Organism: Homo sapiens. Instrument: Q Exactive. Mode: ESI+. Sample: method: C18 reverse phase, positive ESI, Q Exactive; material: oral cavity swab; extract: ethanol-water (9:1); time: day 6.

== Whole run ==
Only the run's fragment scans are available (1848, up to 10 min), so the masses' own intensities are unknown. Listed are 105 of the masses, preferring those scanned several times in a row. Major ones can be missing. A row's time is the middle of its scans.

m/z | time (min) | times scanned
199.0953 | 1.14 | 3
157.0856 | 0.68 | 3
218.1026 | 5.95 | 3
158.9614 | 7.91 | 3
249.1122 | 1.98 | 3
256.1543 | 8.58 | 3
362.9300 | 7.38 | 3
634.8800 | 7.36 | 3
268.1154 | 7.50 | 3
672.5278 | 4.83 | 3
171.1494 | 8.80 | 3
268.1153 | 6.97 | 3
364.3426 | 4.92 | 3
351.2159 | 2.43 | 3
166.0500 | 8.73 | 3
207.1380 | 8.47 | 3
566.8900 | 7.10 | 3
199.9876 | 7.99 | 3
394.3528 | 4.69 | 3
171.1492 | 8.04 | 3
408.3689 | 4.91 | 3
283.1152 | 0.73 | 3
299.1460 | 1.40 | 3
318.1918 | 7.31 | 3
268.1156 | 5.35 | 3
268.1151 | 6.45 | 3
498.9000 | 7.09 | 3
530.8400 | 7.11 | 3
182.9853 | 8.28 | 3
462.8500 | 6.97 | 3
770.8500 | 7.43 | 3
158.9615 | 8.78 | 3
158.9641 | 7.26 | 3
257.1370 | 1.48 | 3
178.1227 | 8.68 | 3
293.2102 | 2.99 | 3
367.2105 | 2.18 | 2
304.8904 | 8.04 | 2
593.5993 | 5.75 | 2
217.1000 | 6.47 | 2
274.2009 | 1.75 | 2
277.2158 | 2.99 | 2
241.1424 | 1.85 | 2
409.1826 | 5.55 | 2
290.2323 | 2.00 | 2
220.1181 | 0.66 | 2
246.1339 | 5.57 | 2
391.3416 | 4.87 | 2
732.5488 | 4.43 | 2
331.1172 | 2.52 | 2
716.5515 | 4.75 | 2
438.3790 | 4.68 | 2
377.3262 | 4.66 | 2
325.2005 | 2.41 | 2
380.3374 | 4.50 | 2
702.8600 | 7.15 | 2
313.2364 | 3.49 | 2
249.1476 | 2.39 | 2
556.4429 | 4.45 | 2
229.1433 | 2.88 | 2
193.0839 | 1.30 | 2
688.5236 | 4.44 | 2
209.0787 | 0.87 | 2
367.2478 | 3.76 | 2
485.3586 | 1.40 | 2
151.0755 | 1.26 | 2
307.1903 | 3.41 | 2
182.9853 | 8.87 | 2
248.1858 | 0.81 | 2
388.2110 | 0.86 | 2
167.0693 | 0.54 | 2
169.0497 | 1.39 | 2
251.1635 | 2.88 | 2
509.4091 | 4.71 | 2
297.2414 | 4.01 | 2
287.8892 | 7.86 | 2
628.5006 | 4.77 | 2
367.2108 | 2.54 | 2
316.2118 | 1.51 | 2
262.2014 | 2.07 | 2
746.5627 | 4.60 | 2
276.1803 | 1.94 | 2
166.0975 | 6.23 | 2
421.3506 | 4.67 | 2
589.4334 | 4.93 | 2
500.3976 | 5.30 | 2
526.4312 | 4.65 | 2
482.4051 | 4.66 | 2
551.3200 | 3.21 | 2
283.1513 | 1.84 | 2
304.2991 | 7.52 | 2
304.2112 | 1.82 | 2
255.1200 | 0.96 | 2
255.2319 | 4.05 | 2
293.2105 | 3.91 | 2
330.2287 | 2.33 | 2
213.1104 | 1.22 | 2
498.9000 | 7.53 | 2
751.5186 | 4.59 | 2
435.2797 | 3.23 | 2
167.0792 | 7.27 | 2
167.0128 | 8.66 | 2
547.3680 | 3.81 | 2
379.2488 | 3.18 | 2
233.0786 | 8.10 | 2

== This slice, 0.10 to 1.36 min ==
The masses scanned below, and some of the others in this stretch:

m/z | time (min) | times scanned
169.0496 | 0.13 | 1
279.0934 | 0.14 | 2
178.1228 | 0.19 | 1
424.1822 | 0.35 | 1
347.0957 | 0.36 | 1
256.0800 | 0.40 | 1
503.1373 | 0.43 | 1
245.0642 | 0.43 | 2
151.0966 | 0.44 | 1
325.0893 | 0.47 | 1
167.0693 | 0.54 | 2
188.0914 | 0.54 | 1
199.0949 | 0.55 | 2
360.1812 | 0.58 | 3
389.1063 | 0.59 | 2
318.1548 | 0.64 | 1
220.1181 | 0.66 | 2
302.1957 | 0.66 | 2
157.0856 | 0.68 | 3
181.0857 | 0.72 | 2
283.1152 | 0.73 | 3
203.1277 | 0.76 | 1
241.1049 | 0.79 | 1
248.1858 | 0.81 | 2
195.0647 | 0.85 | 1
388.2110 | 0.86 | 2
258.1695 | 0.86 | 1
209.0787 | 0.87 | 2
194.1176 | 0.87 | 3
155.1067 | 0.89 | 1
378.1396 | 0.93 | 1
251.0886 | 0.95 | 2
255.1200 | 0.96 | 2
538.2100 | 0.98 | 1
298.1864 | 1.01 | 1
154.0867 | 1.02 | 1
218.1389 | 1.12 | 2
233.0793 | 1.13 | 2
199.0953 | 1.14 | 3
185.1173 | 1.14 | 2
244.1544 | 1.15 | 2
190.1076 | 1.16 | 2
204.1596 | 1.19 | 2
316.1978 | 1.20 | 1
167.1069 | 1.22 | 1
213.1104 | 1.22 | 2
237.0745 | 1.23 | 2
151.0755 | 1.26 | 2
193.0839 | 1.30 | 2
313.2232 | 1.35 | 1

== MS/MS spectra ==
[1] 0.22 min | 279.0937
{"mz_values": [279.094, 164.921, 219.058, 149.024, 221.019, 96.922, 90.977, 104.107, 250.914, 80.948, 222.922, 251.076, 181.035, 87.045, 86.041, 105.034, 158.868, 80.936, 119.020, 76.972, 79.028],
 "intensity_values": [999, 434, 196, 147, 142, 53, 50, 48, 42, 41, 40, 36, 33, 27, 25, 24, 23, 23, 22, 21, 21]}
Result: Ion formula C18H16OP+; adduct and structure open. A better scan would help confirm this.

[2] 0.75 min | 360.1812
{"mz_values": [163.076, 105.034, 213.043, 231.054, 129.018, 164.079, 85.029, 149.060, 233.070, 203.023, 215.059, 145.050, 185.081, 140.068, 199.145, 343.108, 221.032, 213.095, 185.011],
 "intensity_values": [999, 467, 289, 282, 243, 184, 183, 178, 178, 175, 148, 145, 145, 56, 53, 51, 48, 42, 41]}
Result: Best ion formula, uncertain: C20H26NO5+. (p = 0.81). Class: Benzene and substituted derivatives.
Annotated peaks:
  85.029: C4H5O2+
  105.034: C7H5O+
  129.018: C5H5O4+
  145.050: C6H9O4+
  149.060: C9H9O2+
  163.076: C10H11O2+
  185.081: C9H13O4+
  213.043: C12H7NO3+•
  231.054: C12H9NO4+•
  233.070: C12H11NO4+•

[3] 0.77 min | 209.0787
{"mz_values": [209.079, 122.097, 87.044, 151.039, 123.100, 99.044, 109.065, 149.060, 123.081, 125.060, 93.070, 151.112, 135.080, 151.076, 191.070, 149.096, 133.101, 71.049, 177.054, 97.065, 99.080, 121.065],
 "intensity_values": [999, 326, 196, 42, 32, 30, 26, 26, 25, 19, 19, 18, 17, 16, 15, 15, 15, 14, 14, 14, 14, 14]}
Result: Ion formula C9H14NaO4+; adduct and structure open. Another ion of the same compound would help confirm this.

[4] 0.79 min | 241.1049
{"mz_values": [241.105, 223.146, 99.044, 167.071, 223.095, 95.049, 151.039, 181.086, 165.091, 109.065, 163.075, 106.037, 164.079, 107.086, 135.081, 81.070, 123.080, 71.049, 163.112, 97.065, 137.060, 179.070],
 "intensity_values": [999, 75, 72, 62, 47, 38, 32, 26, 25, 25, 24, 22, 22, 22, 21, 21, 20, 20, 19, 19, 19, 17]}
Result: C10H18NaO5+; most likely C10H18O5 as [M+Na]+. No structure assigned. A better scan would help confirm this. (p = 0.86).
Annotated peaks:
  71.049: C4H7O+
  81.070: C6H9+
  95.049: C6H7O+
  97.065: C6H9O+
  99.044: C5H7O2+
  107.086: C8H11+
  109.065: C7H9O+
  135.081: C9H11O+
  137.060: C8H9O2+
  163.075: C10H11O2+
  165.091: C10H13O2+
  167.071: C9H11O3+
  181.086: C10H13O3+
  223.095: C10H16NaO4+ loss of H2O
  241.105: C10H18NaO5+ precursor

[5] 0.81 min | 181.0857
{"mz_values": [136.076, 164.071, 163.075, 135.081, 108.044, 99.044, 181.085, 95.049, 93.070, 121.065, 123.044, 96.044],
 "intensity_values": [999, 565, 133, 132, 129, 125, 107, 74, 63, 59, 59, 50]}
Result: Ion formula C10H13O3+; adduct and structure open. A better scan would help confirm this. Some main peaks are unassigned, so the spectrum may be mixed.

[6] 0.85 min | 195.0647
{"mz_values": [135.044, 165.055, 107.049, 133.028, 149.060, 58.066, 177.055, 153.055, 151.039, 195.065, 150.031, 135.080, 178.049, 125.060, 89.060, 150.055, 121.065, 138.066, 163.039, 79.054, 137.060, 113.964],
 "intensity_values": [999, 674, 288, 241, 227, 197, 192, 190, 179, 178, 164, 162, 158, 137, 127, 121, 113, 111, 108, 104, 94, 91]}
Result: Ion formula C10H11O4+; adduct and structure open. (p = 1.00).
Annotated peaks:
  79.054: C6H7+
  107.049: C7H7O+ loss of C3H4O3
  121.065: C8H9O+ loss of C2H2O3
  125.060: C7H9O2+ loss of C3H2O2
  133.028: C8H5O2+ loss of C2H6O2
  135.044: C8H7O2+ loss of C2H4O2
  137.060: C8H9O2+ loss of C2H2O2
  149.060: C9H9O2+ loss of CH2O2
  150.031: C8H6O3+•
  151.039: C8H7O3+ loss of C2H4O
  153.055: C8H9O3+ loss of C2H2O
  163.039: C9H7O3+ loss of CH4O
  165.055: C9H9O3+ loss of CH2O
  177.055: C10H9O3+ loss of H2O
  195.065: C10H11O4+ precursor

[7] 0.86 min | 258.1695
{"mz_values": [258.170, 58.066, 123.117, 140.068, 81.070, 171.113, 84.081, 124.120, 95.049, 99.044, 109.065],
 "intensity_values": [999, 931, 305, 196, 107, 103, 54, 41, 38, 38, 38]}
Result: Level 3: related to the [M+H]+ ion of 2,2,6,6-Tetramethyl-4-piperidinyl methacrylate, C=C(C)C(=O)OC1CC(C)(C)NC(C)(C)C1, with +O2 (+31.9898 Da). That gives C13H23NO4 ([M+H]+). The link is tentative.
Annotated peaks:
  58.066: C3H8N+
  81.070: C6H9+
  84.081: C5H10N+
  99.044: C5H7O2+
  123.117: C9H15+
  258.170: C13H24NO4+ precursor

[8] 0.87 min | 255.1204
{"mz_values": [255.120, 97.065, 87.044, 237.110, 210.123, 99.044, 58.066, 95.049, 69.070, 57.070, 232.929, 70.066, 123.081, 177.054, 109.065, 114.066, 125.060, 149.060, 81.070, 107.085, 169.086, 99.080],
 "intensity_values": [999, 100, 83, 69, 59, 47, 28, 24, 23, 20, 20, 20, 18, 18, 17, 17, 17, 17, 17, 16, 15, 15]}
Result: Precursor loses H2O to 237.110. Small ions: 87.044 C4H7O2+, 81.070 C6H9+, 70.066 C4H8N+, 69.070 C5H9+, 58.066 C3H8N+, 57.070 C4H9+. No confident formula. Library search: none.

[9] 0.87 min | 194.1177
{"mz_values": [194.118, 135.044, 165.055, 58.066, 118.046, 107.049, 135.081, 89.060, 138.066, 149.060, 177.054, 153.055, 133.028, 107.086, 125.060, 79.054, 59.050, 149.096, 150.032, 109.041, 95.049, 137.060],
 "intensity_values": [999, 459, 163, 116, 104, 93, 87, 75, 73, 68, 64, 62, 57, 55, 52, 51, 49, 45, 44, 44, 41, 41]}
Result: C11H16NO2+; most likely C11H15NO2 as [M+H]+. No structure assigned. (p = 0.76).
Annotated peaks:
  58.066: C3H8N+
  59.050: C3H7O+
  79.054: C6H7+
  95.049: C6H7O+ loss of C5H9NO
  107.049: C7H7O+ loss of C4H9NO
  107.086: C8H11+ loss of C3H5NO2
  125.060: C7H9O2+ loss of C4H7N
  135.044: C8H7O2+ loss of C3H9N
  135.081: C9H11O+ loss of C2H5NO
  137.060: C8H9O2+ loss of C3H7N
  149.060: C9H9O2+ loss of C2H7N
  149.096: C10H13O+ loss of CH3NO
  194.118: C11H16NO2+ precursor

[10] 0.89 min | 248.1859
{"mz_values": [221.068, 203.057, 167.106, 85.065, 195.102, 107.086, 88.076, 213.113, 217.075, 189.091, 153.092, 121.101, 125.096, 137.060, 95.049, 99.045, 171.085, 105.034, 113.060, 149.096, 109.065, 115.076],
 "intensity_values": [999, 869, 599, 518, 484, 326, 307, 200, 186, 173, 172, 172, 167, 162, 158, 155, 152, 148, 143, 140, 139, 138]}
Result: Ion formula C12H26NO4+; adduct and structure open.

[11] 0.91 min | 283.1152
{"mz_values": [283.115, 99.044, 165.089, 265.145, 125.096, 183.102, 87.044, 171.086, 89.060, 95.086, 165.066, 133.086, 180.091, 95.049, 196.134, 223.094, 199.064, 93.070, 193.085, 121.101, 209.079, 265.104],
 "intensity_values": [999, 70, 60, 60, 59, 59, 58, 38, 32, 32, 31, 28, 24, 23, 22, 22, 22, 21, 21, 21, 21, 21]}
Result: Best ion formula, uncertain: C12H20NaO6+. (p = 0.81).
Candidates for C12H20O6 [M+Na]+, with the chance of each:
  CC1(C)OCC(C2OC3OC(C)(C)OC3C2O)O1: 0.10
  other: 0.90
Annotated peaks:
  87.044: C4H7O2+
  89.060: C4H9O2+
  93.070: C7H9+
  95.049: C6H7O+
  95.086: C7H11+
  99.044: C5H7O2+
  121.101: C9H13+
  125.096: C8H13O+
  133.086: C6H13O3+
  165.089: C8H14NaO2+
  183.102: C10H15O3+
  193.085: C9H14NaO3+ loss of C3H6O3
  209.079: C9H14NaO4+ loss of C3H6O2
  223.094: C10H16NaO4+ loss of C2H4O2
  265.104: C12H18NaO5+ loss of H2O
  283.115: C12H20NaO6+ precursor

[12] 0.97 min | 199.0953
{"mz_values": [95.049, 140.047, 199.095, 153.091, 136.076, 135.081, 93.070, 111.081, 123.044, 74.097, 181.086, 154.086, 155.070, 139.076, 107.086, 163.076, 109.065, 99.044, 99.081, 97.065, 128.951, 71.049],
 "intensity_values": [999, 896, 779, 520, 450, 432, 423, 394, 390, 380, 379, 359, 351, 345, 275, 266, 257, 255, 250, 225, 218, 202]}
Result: Precursor loses H2O to 181.086. Small ions: 111.081 C7H11O+, 109.065 C7H9O+, 107.086 C8H11+, 97.065 C6H9O+, 93.070 C7H9+, 71.049 C4H7O+. No confident formula. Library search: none.

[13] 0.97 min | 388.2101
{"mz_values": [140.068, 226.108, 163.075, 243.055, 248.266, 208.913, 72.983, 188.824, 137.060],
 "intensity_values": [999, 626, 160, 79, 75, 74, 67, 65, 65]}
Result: Best ion formula, uncertain: C22H30NO5+. A better scan would help confirm this. Some main peaks are unassigned, so the spectrum may be mixed.

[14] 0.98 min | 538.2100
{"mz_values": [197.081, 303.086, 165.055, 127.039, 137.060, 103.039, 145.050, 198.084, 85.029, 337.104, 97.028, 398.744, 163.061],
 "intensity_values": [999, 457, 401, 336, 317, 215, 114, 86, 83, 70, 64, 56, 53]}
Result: C22H36NO14+; most likely C22H32O14 as [M+NH4]+. No structure assigned. (p = 0.99).
Annotated peaks:
  85.029: C4H5O2+
  97.028: C5H5O2+
  103.039: C4H7O3+
  127.039: C6H7O3+
  137.060: C8H9O2+
  145.050: C6H9O4+
  163.061: C6H11O5+
  165.055: C9H9O3+
  197.081: C10H13O4+

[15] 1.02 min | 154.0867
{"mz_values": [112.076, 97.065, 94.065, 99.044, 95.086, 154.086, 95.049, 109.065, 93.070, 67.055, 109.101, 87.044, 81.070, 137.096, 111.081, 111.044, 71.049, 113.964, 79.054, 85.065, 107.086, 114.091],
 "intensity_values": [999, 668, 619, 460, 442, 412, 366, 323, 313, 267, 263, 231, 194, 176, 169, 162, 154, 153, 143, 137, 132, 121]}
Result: Ion formula C8H12NO2+; adduct and structure open. (p = 0.99).
Annotated peaks:
  67.055: C5H7+ loss of C3H5NO2
  71.049: C4H7O+ loss of C4H5NO
  79.054: C6H7+ loss of C2H5NO2
  81.070: C6H9+ loss of C2H3NO2
  85.065: C5H9O+ loss of C3H3NO
  87.044: C4H7O2+ loss of C4H5N
  93.070: C7H9+ loss of CH3NO2
  94.065: C6H8N+ loss of C2H4O2
  95.049: C6H7O+ loss of C2H5NO
  95.086: C7H11+ loss of CHNO2
  97.065: C6H9O+ loss of C2H3NO
  99.044: C5H7O2+ loss of C3H5N
  109.065: C7H9O+ loss of CH3NO
  111.044: C6H7O2+ loss of C2H5N
  111.081: C7H11O+ loss of HNCO
  112.076: C6H10NO+ loss of C2H2O
  154.086: C8H12NO2+ precursor

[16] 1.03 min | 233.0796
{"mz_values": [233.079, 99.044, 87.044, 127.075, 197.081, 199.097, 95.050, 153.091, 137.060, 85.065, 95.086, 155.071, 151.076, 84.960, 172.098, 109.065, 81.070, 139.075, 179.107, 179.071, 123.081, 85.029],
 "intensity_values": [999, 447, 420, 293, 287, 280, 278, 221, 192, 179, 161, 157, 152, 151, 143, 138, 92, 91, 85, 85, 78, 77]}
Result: Best ion formula, uncertain: C11H14NaO4+. A better scan would help confirm this. (p = 0.82).
Annotated peaks:
  81.070: C6H9+
  85.029: C4H5O2+
  85.065: C5H9O+
  87.044: C4H7O2+
  95.050: C6H7O+
  95.086: C7H11+
  99.044: C5H7O2+
  109.065: C7H9O+
  127.075: C7H11O2+
  137.060: C8H9O2+ loss of C3H5NaO2
  139.075: C8H11O2+ loss of C3H3NaO2
  151.076: C9H11O2+ loss of C2H3NaO2
  153.091: C9H13O2+ loss of C2HNaO2
  155.071: C8H11O3+ loss of C3H3NaO
  179.071: C10H11O3+ loss of CH3NaO
  197.081: C10H13O4+ loss of CHNa
  233.079: C11H14NaO4+ precursor

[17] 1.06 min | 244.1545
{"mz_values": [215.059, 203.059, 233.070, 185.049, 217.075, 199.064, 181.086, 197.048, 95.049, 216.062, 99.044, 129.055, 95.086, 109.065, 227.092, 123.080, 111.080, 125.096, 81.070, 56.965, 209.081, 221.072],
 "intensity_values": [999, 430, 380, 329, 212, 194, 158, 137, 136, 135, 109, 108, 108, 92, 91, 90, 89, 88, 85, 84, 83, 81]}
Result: Ion formula C12H22NO4+; adduct and structure open. A better scan would help confirm this. Some main peaks are unassigned, so the spectrum may be mixed.

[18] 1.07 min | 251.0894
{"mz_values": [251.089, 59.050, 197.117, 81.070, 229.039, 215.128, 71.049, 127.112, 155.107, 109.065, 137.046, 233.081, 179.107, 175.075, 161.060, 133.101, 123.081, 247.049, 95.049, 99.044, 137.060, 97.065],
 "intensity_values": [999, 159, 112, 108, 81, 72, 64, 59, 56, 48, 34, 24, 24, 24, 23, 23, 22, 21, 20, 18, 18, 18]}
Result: Best ion formula, uncertain: C11H16NaO5+. (p = 0.61).
Annotated peaks:
  59.050: C3H7O+
  71.049: C4H7O+
  81.070: C6H9+
  95.049: C6H7O+
  97.065: C6H9O+
  99.044: C5H7O2+
  109.065: C7H9O+
  127.112: C8H15O+
  133.101: C10H13+
  137.060: C8H9O2+
  155.107: C9H15O2+ loss of C2HNaO3
  161.060: C10H9O2+
  251.089: C11H16NaO5+ precursor

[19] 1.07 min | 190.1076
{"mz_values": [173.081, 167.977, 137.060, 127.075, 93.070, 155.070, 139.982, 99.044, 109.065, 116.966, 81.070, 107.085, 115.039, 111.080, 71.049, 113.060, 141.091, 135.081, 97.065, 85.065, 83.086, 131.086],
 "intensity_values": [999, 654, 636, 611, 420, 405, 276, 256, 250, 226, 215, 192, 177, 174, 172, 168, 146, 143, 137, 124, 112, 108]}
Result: C8H16NO4+; most likely C8H12O4 as [M+NH4]+. No structure assigned. A better scan would help confirm this. (p = 0.91).
Annotated peaks:
  71.049: C4H7O+
  81.070: C6H9+
  83.086: C6H11+
  85.065: C5H9O+
  93.070: C7H9+
  97.065: C6H9O+ loss of C2H7NO3
  99.044: C5H7O2+ loss of C3H9NO2
  109.065: C7H9O+
  111.080: C7H11O+ loss of CH5NO3
  113.060: C6H9O2+ loss of C2H7NO2
  115.039: C5H7O3+ loss of C3H9NO
  127.075: C7H11O2+ loss of CH5NO2
  137.060: C8H9O2+ loss of 2 H2O + NH3
  155.070: C8H11O3+ loss of H2O + NH3
  173.081: C8H13O4+ loss of NH3

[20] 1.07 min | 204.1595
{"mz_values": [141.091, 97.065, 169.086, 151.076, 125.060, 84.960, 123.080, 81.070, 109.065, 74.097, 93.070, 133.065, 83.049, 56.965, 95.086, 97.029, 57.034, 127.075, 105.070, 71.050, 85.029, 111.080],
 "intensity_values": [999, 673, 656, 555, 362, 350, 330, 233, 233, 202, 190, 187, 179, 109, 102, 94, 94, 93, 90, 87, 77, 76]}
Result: Best ion formula, uncertain: C10H22NO3+. (p = 0.76).
Annotated peaks:
  57.034: C3H5O+
  71.050: C4H7O+
  81.070: C6H9+
  83.049: C5H7O+
  85.029: C4H5O2+
  93.070: C7H9+
  95.086: C7H11+
  97.029: C5H5O2+
  97.065: C6H9O+
  105.070: C8H9+
  109.065: C7H9O+
  111.080: C7H11O+
  127.075: C7H11O2+
  141.091: C8H13O2+

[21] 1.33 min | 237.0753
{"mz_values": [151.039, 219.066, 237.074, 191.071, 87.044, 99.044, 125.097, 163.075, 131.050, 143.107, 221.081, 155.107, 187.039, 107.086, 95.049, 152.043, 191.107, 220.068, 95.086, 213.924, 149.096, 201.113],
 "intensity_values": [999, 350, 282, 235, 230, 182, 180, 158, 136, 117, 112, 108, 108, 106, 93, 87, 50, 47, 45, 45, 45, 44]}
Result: C12H13O5+; most likely C12H12O5 as [M+H]+. No structure assigned. (p = 0.71).
Annotated peaks:
  87.044: C4H7O2+
  95.049: C6H7O+
  99.044: C5H7O2+
  107.086: C8H11+
  131.050: C9H7O+
  149.096: C10H13O+ loss of C2O4
  151.039: C8H7O3+ loss of C4H6O2
  163.075: C10H11O2+ loss of C2H2O3
  187.039: C11H7O3+
  191.071: C11H11O3+ loss of CH2O2
  219.066: C12H11O4+ loss of H2O
  237.074: C12H13O5+ precursor

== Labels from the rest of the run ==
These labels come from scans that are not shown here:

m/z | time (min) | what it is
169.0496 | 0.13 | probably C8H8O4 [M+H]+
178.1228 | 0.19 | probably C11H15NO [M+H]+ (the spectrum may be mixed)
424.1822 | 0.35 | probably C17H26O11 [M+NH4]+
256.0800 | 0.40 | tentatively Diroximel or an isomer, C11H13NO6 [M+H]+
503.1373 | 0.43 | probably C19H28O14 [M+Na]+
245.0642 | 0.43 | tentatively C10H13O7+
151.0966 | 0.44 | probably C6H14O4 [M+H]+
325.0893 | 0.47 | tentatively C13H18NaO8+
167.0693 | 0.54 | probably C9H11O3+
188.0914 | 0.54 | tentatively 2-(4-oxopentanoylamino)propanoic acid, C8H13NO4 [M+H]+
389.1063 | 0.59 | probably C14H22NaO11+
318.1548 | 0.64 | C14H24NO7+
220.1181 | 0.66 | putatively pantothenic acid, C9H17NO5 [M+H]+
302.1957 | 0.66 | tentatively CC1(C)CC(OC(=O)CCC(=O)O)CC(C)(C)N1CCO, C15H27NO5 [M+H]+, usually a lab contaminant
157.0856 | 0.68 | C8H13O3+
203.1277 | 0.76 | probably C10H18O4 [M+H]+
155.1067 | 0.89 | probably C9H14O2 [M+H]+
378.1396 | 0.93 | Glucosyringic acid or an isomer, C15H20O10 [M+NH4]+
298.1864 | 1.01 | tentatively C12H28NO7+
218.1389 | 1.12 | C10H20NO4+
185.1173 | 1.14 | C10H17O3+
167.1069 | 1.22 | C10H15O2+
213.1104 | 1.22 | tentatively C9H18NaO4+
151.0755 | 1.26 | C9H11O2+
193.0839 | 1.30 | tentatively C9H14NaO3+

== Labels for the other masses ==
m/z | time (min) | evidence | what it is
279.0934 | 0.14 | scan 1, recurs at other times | probably C18H16OP+ (perhaps background, or a peak's tail)
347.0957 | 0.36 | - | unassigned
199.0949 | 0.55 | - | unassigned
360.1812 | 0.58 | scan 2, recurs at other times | tentatively C20H26NO5+ (perhaps background, or a peak's tail)
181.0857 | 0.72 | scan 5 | probably C10H13O3+ (the spectrum may be mixed)
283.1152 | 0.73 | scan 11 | tentatively C12H20NaO6+
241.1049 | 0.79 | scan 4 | probably C10H18O5 [M+Na]+
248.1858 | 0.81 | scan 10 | probably C12H26NO4+
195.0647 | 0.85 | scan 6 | C10H11O4+
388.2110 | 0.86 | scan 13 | tentatively C22H30NO5+ (the spectrum may be mixed)
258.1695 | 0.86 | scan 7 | probably C13H23NO4 [M+H]+
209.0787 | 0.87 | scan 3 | probably C9H14NaO4+
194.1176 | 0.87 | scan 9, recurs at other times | probably C11H15NO2 [M+H]+ (perhaps background, or a peak's tail)
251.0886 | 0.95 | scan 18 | tentatively C11H16NaO5+
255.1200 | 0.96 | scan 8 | unassigned
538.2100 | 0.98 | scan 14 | probably C22H32O14 [M+NH4]+
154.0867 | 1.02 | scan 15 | C8H12NO2+
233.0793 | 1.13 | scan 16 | tentatively C11H14NaO4+
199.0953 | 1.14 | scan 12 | unassigned
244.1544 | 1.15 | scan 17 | probably C12H22NO4+ (the spectrum may be mixed)
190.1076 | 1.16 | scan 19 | probably C8H12O4 [M+NH4]+
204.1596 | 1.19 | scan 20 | tentatively C10H22NO3+
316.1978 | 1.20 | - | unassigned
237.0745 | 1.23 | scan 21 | probably C12H12O5 [M+H]+
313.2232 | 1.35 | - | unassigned